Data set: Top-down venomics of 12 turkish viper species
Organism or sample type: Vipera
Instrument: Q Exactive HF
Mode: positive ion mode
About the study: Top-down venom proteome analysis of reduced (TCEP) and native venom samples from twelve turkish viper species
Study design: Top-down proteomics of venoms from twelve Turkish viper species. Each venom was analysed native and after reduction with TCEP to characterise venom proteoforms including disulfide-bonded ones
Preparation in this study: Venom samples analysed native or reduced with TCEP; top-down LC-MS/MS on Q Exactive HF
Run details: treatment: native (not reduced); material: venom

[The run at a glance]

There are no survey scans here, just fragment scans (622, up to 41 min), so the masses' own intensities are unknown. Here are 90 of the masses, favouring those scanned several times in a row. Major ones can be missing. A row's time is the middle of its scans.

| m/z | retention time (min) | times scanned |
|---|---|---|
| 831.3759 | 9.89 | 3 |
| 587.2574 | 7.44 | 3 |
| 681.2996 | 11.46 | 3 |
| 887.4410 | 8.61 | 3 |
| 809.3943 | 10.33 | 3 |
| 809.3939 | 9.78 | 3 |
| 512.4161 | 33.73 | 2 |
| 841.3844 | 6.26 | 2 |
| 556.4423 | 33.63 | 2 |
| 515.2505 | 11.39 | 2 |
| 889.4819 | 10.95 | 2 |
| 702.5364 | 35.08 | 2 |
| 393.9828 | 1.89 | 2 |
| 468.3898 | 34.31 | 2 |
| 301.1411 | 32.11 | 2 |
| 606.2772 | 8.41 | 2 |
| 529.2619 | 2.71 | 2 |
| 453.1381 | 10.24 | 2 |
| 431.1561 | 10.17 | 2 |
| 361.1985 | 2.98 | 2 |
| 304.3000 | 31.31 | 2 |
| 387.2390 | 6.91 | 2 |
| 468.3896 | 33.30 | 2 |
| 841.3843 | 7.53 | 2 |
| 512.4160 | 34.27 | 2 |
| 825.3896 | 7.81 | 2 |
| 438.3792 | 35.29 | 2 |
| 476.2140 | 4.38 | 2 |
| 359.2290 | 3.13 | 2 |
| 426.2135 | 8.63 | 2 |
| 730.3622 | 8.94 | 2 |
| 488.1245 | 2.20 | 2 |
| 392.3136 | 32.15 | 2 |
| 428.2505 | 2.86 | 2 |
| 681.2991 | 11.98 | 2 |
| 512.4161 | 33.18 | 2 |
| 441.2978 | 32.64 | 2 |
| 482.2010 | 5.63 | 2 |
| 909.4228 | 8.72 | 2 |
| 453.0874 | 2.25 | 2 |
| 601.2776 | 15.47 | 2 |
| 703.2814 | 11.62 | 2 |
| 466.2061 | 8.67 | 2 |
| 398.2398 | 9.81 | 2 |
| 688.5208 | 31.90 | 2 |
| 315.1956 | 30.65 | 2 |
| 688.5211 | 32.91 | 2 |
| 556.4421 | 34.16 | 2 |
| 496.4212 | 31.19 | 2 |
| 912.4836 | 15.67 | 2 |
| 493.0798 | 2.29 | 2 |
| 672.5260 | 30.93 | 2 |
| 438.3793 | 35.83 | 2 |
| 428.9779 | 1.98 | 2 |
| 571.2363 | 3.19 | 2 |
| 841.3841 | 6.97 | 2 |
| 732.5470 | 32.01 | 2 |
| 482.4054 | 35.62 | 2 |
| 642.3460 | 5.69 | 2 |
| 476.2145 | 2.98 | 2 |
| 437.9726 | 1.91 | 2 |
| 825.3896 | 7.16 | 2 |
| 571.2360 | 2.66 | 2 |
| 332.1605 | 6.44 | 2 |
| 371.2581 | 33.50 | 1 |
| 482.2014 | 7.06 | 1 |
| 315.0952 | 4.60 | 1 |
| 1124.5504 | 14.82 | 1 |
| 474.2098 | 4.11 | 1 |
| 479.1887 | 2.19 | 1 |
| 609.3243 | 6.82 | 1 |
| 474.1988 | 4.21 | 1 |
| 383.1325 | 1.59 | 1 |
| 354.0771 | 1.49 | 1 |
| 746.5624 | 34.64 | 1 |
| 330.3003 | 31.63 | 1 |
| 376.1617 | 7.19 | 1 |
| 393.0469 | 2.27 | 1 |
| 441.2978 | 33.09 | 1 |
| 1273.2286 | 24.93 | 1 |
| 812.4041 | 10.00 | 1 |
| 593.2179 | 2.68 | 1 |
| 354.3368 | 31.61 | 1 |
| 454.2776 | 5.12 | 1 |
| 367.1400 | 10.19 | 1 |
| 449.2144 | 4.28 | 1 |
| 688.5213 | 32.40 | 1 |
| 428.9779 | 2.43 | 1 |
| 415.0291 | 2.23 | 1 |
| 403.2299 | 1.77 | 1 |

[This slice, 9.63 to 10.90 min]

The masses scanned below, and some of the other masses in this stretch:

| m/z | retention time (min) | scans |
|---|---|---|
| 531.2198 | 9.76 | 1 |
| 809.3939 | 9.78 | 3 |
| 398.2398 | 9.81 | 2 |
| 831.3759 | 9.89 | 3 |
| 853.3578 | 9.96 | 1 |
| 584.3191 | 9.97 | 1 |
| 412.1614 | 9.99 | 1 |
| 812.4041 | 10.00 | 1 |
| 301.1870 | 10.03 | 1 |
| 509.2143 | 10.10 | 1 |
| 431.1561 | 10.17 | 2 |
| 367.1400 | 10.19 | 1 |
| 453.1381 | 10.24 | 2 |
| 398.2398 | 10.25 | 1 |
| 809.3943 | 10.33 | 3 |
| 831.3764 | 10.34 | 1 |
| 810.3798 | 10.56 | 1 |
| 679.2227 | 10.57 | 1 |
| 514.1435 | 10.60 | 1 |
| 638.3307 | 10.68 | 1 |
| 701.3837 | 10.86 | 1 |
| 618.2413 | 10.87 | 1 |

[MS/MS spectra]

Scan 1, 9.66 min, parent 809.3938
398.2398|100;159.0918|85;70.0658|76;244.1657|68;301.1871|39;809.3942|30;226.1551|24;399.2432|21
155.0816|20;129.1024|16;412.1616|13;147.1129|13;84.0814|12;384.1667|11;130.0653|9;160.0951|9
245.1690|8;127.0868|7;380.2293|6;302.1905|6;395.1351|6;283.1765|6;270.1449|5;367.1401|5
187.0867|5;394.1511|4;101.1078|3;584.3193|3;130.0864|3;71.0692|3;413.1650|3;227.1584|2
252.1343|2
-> Ion C38H53N10O10+, likely [M+H]+ of C38H52N10O10; structure open. Class: Peptidomimetics.
Structure candidates for C38H52N10O10 [M+H]+, most likely first:
NCCCCC(NC(=O)C1CCCN1C(=O)CNC(=O)C1CCCN1C(=O)C(Cc1c[nH]c2ccccc12)NC(=O)C(CC(N)=O)NC(=O)C1CCC(=O)N1)C(=O)O (in silico), p=13%
something else, p=87%
Assigned peaks:
m/z 809.3942 C38H53N10O10+ precursor
m/z 412.1616 C19H26NO9+
m/z 398.2398 C17H36NO9+
m/z 395.1351 C19H23O9+
m/z 394.1511 C19H24NO8+
m/z 384.1667 C18H26NO8+
m/z 380.2293 C17H34NO8+
m/z 367.1401 C18H23O8+
m/z 301.1871 C11H23N7O3+•
m/z 244.1657 C11H22N3O3+
m/z 226.1551 C11H20N3O2+
m/z 187.0867 C11H11N2O+
m/z 159.0918 C10H11N2+
m/z 155.0816 C7H11N2O2+
m/z 147.1129 C6H15N2O2+
m/z 130.0653 C9H8N+
m/z 129.1024 C6H13N2O+
m/z 127.0868 C6H11N2O+
m/z 84.0814 C5H10N+
m/z 70.0658 C4H8N+

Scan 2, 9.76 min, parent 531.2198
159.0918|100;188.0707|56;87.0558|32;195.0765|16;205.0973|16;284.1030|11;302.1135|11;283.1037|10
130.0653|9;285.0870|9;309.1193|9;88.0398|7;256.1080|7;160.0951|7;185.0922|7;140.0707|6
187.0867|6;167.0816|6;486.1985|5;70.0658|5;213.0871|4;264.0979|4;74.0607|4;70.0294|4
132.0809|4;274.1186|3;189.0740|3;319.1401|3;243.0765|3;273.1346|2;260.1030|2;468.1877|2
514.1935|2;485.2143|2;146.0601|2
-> Ion C24H31N6O8+, likely [M+H]+ of C24H30N6O8; structure open.
Structure candidates for C24H30N6O8 [M+H]+, most likely first:
CC(O)C(NC(=O)C1CCC(=O)N1)C(=O)NC(CC(N)=O)C(=O)NC(Cc1c[nH]c2ccccc12)C(=O)O (in silico), p=17%
something else, p=83%
Assigned peaks:
m/z 302.1135 C13H14N6O3+•
m/z 284.1030 C13H12N6O2+•
m/z 213.0871 C9H13N2O4+
m/z 205.0973 C11H13N2O2+
m/z 195.0765 C9H11N2O3+
m/z 188.0707 C11H10NO2+
m/z 187.0867 C11H11N2O+
m/z 185.0922 C8H13N2O3+
m/z 167.0816 C8H11N2O2+
m/z 159.0918 C10H11N2+
m/z 140.0707 C7H10NO2+
m/z 132.0809 C9H10N+
m/z 130.0653 C9H8N+
m/z 88.0398 C3H6NO2+
m/z 87.0558 C3H7N2O+
m/z 74.0607 C3H8NO+
m/z 70.0658 C4H8N+
m/z 70.0294 C3H4NO+

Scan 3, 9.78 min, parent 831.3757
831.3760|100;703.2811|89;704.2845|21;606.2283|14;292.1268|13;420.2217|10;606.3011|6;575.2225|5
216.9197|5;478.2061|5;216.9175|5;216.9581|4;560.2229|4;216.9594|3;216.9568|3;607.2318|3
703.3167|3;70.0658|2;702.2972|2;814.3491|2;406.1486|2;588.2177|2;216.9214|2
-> Ion formula C38H52N10NaO10+; adduct and structure open. This ion alone may not settle the call.

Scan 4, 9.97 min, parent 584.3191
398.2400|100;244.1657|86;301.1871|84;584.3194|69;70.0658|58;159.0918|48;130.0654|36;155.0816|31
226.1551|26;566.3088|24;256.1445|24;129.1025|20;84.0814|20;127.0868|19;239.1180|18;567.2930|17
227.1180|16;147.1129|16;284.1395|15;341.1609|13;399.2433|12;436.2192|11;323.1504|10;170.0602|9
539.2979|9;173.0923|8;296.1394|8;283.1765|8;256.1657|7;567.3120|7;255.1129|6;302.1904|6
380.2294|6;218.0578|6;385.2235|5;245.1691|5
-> Ion C29H42N7O6+, likely [M+H]+ of C29H41N7O6; structure open. Class: Polypeptides.
Structure candidates for C29H41N7O6 [M+H]+, most likely first:
NCCCCC(NC(=O)C1CCCN1C(=O)CNC(=O)C1CCCN1C(=O)C(N)Cc1c[nH]c2ccccc12)C(=O)O (in silico), p=16%
something else, p=84%
Assigned peaks:
m/z 584.3194 C29H42N7O6+ precursor
m/z 567.2930 C29H39N6O6+ (NH3 lost)
m/z 341.1609 C16H19N7O2+•
m/z 323.1504 C17H23O6+
m/z 301.1871 C11H23N7O3+•
m/z 284.1395 C16H18N3O2+
m/z 256.1657 C12H22N3O3+
m/z 256.1445 C15H18N3O+
m/z 255.1129 C15H15N2O2+
m/z 244.1657 C11H22N3O3+
m/z 239.1180 C15H15N2O+
m/z 227.1180 C14H15N2O+
m/z 226.1551 C11H20N3O2+
m/z 173.0923 C7H13N2O3+
m/z 170.0602 C11H8NO+
m/z 159.0918 C10H11N2+
m/z 155.0816 C7H11N2O2+
m/z 147.1129 C6H15N2O2+
m/z 130.0654 C9H8N+
m/z 129.1025 C6H13N2O+
m/z 127.0868 C6H11N2O+
m/z 84.0814 C5H10N+
m/z 70.0658 C4H8N+

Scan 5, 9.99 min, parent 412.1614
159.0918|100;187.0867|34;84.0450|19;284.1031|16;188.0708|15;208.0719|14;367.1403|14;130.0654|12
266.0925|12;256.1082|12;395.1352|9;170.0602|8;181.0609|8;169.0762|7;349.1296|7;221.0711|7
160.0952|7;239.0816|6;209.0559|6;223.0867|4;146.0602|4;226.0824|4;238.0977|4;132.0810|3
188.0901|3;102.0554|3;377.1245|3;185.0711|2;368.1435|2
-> Tentatively NC(=O)CC(NC(=O)C1CCC(=O)N1)C(=O)NC(Cc1c[nH]c2ccccc12)C(=O)O or a related isomer (C20H23N5O6, [M+H-H2O]+). Class: Carboxylic acids and derivatives.
Structure candidates, most likely first:
NC(=O)CC(NC(=O)C1CCC(=O)N1)C(=O)NC(Cc1c[nH]c2ccccc12)C(=O)O as [M+H-H2O]+, p=9%
NC(=O)CC(NC(=O)C(N)CCC(=O)O)C(=O)NC(Cc1c[nH]c2ccccc12)C(=O)O as [M+H-2H2O]+, p=4%
something else, p=87%
Assigned peaks:
m/z 284.1031 C15H14N3O3+ (C5H8N2O2 lost)
m/z 266.0925 C15H12N3O2+ (C5H10N2O3 lost)
m/z 256.1082 C14H14N3O2+ (C6H8N2O3 lost)
m/z 239.0816 C14H11N2O2+ (C6H11N3O3 lost)
m/z 238.0977 C14H12N3O+ (C6H10N2O4 lost)
m/z 226.0824 C9H12N3O4+ (C11H10N2O lost)
m/z 223.0867 C14H11N2O+ (C6H11N3O4 lost)
m/z 221.0711 C14H9N2O+ (C6H13N3O4 lost)
m/z 209.0559 C9H9N2O4+
m/z 208.0719 C9H10N3O3+
m/z 188.0708 C11H10NO2+
m/z 187.0867 C11H11N2O+
m/z 181.0609 C8H9N2O3+
m/z 170.0602 C11H8NO+
m/z 169.0762 C11H9N2+
m/z 159.0918 C10H11N2+
m/z 146.0602 C9H8NO+
m/z 130.0654 C9H8N+
m/z 84.0450 C4H6NO+

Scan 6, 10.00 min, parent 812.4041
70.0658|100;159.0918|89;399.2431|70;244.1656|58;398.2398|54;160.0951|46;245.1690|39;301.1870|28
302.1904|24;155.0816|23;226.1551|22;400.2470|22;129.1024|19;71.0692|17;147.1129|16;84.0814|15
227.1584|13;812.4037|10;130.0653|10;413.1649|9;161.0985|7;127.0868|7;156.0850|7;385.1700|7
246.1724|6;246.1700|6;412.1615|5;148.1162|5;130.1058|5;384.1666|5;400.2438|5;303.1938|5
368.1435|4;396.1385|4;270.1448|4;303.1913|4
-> By mass alone: 159.0918 C10H11N2+, 155.0816 C7H11N2O2+, 147.1129 C6H15N2O2+, 130.0653 C9H8N+, 129.1024 C6H13N2O+, 127.0868 C6H11N2O+, 84.0814 C5H10N+, 70.0658 C4H8N+. Commonly read as 159.0918 (tryptophan immonium), 84.0814 (lysine or pipecolate immonium), 70.0658 (proline immonium), though other structures fit.

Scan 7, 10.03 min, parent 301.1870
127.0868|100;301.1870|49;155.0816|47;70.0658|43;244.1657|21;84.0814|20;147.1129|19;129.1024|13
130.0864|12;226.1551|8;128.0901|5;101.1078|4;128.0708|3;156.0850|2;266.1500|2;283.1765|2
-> Ion formula C13H25N4O4+; adduct and structure open. Class: Polypeptides.
Assigned peaks:
m/z 301.1870 C13H25N4O4+ precursor
m/z 244.1657 C11H22N3O3+ (C2H3NO lost)
m/z 226.1551 C11H20N3O2+ (C2H5NO2 lost)
m/z 155.0816 C7H11N2O2+ (C6H14N2O2 lost)
m/z 147.1129 C6H15N2O2+ (C7H10N2O2 lost)
m/z 130.0864 C6H12NO2+ (C7H13N3O2 lost)
m/z 129.1024 C6H13N2O+ (C7H12N2O3 lost)
m/z 127.0868 C6H11N2O+ (C7H14N2O3 lost)
m/z 101.1078 C5H13N2+
m/z 84.0814 C5H10N+
m/z 70.0658 C4H8N+

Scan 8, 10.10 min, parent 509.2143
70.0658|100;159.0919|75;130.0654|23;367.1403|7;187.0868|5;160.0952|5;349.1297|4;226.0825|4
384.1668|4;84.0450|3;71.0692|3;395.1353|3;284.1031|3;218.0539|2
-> Ion C25H29N6O6+, likely [M+H]+ of C25H28N6O6; structure open.
Assigned peaks:
m/z 367.1403 C19H19N4O4+ (C6H10N2O2 lost)
m/z 187.0868 C11H11N2O+
m/z 159.0919 C10H11N2+
m/z 130.0654 C9H8N+
m/z 70.0658 C4H8N+

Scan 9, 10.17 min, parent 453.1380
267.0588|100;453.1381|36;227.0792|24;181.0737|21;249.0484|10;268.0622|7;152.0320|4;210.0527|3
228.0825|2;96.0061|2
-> Ion C20H22N4NaO7+, likely [M+Na]+ of C20H22N4O7; structure open. Class: Carboxylic acids and derivatives. This ion alone may not settle the call.
Assigned peaks:
m/z 453.1381 C20H22N4NaO7+ precursor
m/z 267.0588 C9H12N2NaO6+ (C11H10N2O lost)
m/z 181.0737 C10H10N2Na+
m/z 152.0320 C5H7NNaO3+

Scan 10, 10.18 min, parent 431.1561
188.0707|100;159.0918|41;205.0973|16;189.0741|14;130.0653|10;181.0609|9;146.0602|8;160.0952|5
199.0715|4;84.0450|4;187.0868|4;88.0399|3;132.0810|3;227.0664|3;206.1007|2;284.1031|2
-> Elutes with scan 9, and together they fit one molecule, C20H22N4O7, as [M+Na]+ there and [M+H]+ here. That would make the ion C20H23N4O7+.
Structure candidates, most likely first:
O=C(O)CC(NC(=O)C1CCC(=O)N1)C(=O)NC(Cc1c[nH]c2ccccc12)C(=O)O as [M+H]+ (in silico), p=18%
NC(CCC(=O)O)C(=O)NC(CC(=O)O)C(=O)NC(Cc1c[nH]c2ccccc12)C(=O)O as [M+H-H2O]+, p=6%
something else, p=76%
Assigned peaks:
m/z 205.0973 C11H13N2O2+
m/z 199.0715 C8H11N2O4+
m/z 188.0707 C11H10NO2+
m/z 181.0609 C8H9N2O3+
m/z 159.0918 C10H11N2+
m/z 146.0602 C9H8NO+
m/z 130.0653 C9H8N+
m/z 84.0450 C4H6NO+

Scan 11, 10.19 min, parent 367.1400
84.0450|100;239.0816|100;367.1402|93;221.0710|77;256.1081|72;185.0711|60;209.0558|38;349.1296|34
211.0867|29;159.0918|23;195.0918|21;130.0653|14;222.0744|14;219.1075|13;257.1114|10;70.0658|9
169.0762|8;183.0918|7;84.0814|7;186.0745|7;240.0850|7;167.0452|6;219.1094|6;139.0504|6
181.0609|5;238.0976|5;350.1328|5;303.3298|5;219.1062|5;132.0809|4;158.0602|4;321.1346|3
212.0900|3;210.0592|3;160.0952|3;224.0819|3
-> Ion formula C19H19N4O4+; adduct and structure open.
Assigned peaks:
m/z 367.1402 C19H19N4O4+ precursor
m/z 256.1081 C14H14N3O2+ (C5H5NO2 lost)
m/z 239.0816 C14H11N2O2+ (C5H8N2O2 lost)
m/z 238.0976 C14H12N3O+ (C5H7NO3 lost)
m/z 221.0710 C14H9N2O+ (C5H10N2O3 lost)
m/z 211.0867 C13H11N2O+ (C6H8N2O3 lost)
m/z 209.0558 C9H9N2O4+ (C10H10N2 lost)
m/z 195.0918 C13H11N2+ (C6H8N2O4 lost)
m/z 185.0711 C11H9N2O+ (C8H10N2O3 lost)
m/z 183.0918 C12H11N2+ (C7H8N2O4 lost)
m/z 181.0609 C8H9N2O3+ (C11H10N2O lost)
m/z 169.0762 C11H9N2+ (C8H10N2O4 lost)
m/z 167.0452 C7H7N2O3+
m/z 159.0918 C10H11N2+
m/z 139.0504 C6H7N2O2+
m/z 132.0809 C9H10N+
m/z 130.0653 C9H8N+
m/z 84.0814 C5H10N+
m/z 84.0450 C4H6NO+
m/z 70.0658 C4H8N+

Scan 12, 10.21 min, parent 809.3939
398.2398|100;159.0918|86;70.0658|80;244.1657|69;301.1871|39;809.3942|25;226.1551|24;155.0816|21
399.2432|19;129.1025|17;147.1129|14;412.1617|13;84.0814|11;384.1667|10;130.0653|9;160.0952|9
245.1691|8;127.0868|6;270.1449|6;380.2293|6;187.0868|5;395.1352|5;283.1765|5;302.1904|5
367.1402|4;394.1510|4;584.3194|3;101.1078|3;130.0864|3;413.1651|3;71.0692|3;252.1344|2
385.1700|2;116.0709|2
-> Ion C38H53N10O10+, likely [M+H]+ of C38H52N10O10; structure open. Class: Peptidomimetics.
Structure candidates for C38H52N10O10 [M+H]+, most likely first:
NCCCCC(NC(=O)C1CCCN1C(=O)CNC(=O)C1CCCN1C(=O)C(Cc1c[nH]c2ccccc12)NC(=O)C(CC(N)=O)NC(=O)C1CCC(=O)N1)C(=O)O (in silico), p=13%
something else, p=87%
Assigned peaks:
m/z 809.3942 C38H53N10O10+ precursor
m/z 412.1617 C19H26NO9+
m/z 398.2398 C17H36NO9+
m/z 395.1352 C19H23O9+
m/z 394.1510 C19H24NO8+
m/z 384.1667 C18H26NO8+
m/z 380.2293 C17H34NO8+
m/z 367.1402 C18H23O8+
m/z 301.1871 C11H23N7O3+•
m/z 244.1657 C11H22N3O3+
m/z 226.1551 C11H20N3O2+
m/z 187.0868 C11H11N2O+
m/z 159.0918 C10H11N2+
m/z 155.0816 C7H11N2O2+
m/z 147.1129 C6H15N2O2+
m/z 130.0653 C9H8N+
m/z 129.1025 C6H13N2O+
m/z 127.0868 C6H11N2O+
m/z 84.0814 C5H10N+
m/z 70.0658 C4H8N+

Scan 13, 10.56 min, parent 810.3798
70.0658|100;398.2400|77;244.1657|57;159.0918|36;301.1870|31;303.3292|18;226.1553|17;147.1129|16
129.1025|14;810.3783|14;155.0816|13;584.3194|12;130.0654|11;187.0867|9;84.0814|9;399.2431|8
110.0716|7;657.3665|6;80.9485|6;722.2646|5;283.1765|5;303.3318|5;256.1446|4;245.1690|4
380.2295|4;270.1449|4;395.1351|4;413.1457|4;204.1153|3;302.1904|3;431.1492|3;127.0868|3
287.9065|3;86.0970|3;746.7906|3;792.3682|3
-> By mass alone: 159.0918 C10H11N2+, 155.0816 C7H11N2O2+, 147.1129 C6H15N2O2+, 130.0654 C9H8N+, 129.1025 C6H13N2O+, 110.0716 C5H8N3+, 84.0814 C5H10N+, 70.0658 C4H8N+. Commonly read as 159.0918 (tryptophan immonium), 70.0658 (proline immonium), though other structures fit.

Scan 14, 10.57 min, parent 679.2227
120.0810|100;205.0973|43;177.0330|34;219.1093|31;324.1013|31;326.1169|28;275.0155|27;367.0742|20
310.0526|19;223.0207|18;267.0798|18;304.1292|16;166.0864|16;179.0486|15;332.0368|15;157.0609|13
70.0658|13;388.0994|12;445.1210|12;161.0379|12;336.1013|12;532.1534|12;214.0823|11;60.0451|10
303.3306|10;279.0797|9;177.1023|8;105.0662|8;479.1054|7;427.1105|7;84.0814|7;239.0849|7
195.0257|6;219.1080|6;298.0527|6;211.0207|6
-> By mass alone: 157.0609 C6H9N2O3+, 120.0810 C8H10N+, 105.0662 C3H9N2O2+, 84.0814 C5H10N+, 70.0658 C4H8N+, 60.0451 C2H6NO+. Commonly read as 120.0810 (phenylalanine immonium), though other structures fit.

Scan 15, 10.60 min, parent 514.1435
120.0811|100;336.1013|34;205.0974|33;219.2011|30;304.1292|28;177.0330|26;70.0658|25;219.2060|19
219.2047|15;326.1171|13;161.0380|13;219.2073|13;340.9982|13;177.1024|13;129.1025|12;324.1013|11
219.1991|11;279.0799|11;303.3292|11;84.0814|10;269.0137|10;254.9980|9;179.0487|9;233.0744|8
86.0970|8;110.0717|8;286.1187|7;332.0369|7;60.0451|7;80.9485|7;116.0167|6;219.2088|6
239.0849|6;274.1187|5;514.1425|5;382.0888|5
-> By mass alone: 129.1025 C6H13N2O+, 120.0811 C8H10N+, 110.0717 C5H8N3+, 86.0970 C5H12N+, 84.0814 C5H10N+, 70.0658 C4H8N+, 60.0451 C2H6NO+. Commonly read as 120.0811 (phenylalanine immonium), 70.0658 (proline immonium), though other structures fit.

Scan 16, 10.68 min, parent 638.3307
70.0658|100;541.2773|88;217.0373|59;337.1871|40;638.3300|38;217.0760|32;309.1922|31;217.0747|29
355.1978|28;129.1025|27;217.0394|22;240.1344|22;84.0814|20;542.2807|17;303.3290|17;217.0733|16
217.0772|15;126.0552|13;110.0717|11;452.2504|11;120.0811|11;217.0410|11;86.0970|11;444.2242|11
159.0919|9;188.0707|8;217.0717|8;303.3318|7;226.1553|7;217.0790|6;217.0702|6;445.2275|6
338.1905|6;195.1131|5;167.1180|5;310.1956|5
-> By mass alone: 167.1180 C9H15N2O+, 159.0919 C10H11N2+, 129.1025 C6H13N2O+, 126.0552 C6H8NO2+, 120.0811 C8H10N+, 110.0717 C5H8N3+, 86.0970 C5H12N+, 84.0814 C5H10N+, 70.0658 C4H8N+. Commonly read as 84.0814 (lysine or pipecolate immonium), 70.0658 (proline immonium), though other structures fit.

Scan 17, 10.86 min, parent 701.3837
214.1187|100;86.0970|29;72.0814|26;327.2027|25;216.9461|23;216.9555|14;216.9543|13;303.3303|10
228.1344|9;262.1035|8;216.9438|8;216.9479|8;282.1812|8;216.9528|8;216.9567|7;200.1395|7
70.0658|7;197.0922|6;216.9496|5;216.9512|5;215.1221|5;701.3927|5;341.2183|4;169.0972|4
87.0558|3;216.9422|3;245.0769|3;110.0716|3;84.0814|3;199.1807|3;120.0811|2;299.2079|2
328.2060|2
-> By mass alone: 86.0970 C5H12N+, 72.0814 C4H10N+, 70.0658 C4H8N+. Commonly read as 86.0970 (leucine or isoleucine immonium), though other structures fit.

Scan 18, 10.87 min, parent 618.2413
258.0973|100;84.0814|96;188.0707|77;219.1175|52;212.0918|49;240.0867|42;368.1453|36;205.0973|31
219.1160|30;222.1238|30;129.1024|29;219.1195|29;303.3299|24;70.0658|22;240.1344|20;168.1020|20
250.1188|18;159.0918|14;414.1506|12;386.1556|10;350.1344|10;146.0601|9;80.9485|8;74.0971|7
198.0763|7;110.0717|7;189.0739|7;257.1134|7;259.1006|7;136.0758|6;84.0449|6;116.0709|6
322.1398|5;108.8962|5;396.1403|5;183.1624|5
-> By mass alone: 146.0601 C9H8NO+, 136.0758 C8H10NO+, 129.1024 C6H13N2O+, 116.0709 C5H10NO2+, 110.0717 C5H8N3+, 84.0814 C5H10N+, 84.0449 C4H6NO+, 74.0971 C4H12N+, 70.0658 C4H8N+. Commonly read as 84.0814 (lysine or pipecolate immonium), 70.0658 (proline immonium), though other structures fit.

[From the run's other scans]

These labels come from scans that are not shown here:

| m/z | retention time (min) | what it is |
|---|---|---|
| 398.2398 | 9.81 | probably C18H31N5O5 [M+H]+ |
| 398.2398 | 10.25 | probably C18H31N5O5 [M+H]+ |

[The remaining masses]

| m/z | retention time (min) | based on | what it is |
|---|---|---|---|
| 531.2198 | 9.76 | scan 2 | probably C24H30N6O8 [M+H]+ |
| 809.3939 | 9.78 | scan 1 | probably C38H52N10O10 [M+H]+ |
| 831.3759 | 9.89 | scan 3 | probably C38H52N10NaO10+ |
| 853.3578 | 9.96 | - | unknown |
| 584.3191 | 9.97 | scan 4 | probably C29H41N7O6 [M+H]+ |
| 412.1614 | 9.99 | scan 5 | tentatively NC(=O)CC(NC(=O)C1CCC(=O)N1)C(=O)NC(Cc1c[nH]c2ccccc12)C(=O)O or an isomer, C20H23N5O6 [M+H-H2O]+ |
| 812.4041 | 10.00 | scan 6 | unknown |
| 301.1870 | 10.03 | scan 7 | C13H25N4O4+ |
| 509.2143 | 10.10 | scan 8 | probably C25H28N6O6 [M+H]+ |
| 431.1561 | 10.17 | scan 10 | probably C20H22N4O7 [M+H]+ |
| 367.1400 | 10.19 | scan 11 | C19H19N4O4+ |
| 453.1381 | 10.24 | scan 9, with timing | probably [M+Na]+ of the molecule that gives 431.1561 (C20H22N4O7) |
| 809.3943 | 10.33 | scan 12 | probably C38H52N10O10 [M+H]+ |
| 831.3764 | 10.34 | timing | probably [M+Na]+ of the molecule that gives 809.3943 (C38H52N10O10) |
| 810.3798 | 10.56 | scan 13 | unknown |
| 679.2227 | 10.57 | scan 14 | unknown |
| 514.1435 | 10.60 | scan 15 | unknown |
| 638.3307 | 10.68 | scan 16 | unknown |
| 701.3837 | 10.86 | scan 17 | unknown |
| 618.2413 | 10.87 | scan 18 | unknown |

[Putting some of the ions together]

- At 10.17 min, 2 masses probably come from one molecule, C20H22N4O7: 431.1561 [M+H]+ and 453.1381 [M+Na]+.
- At 10.33 min, 2 masses probably come from one molecule, C38H52N10O10: 809.3943 [M+H]+ and 831.3764 [M+Na]+.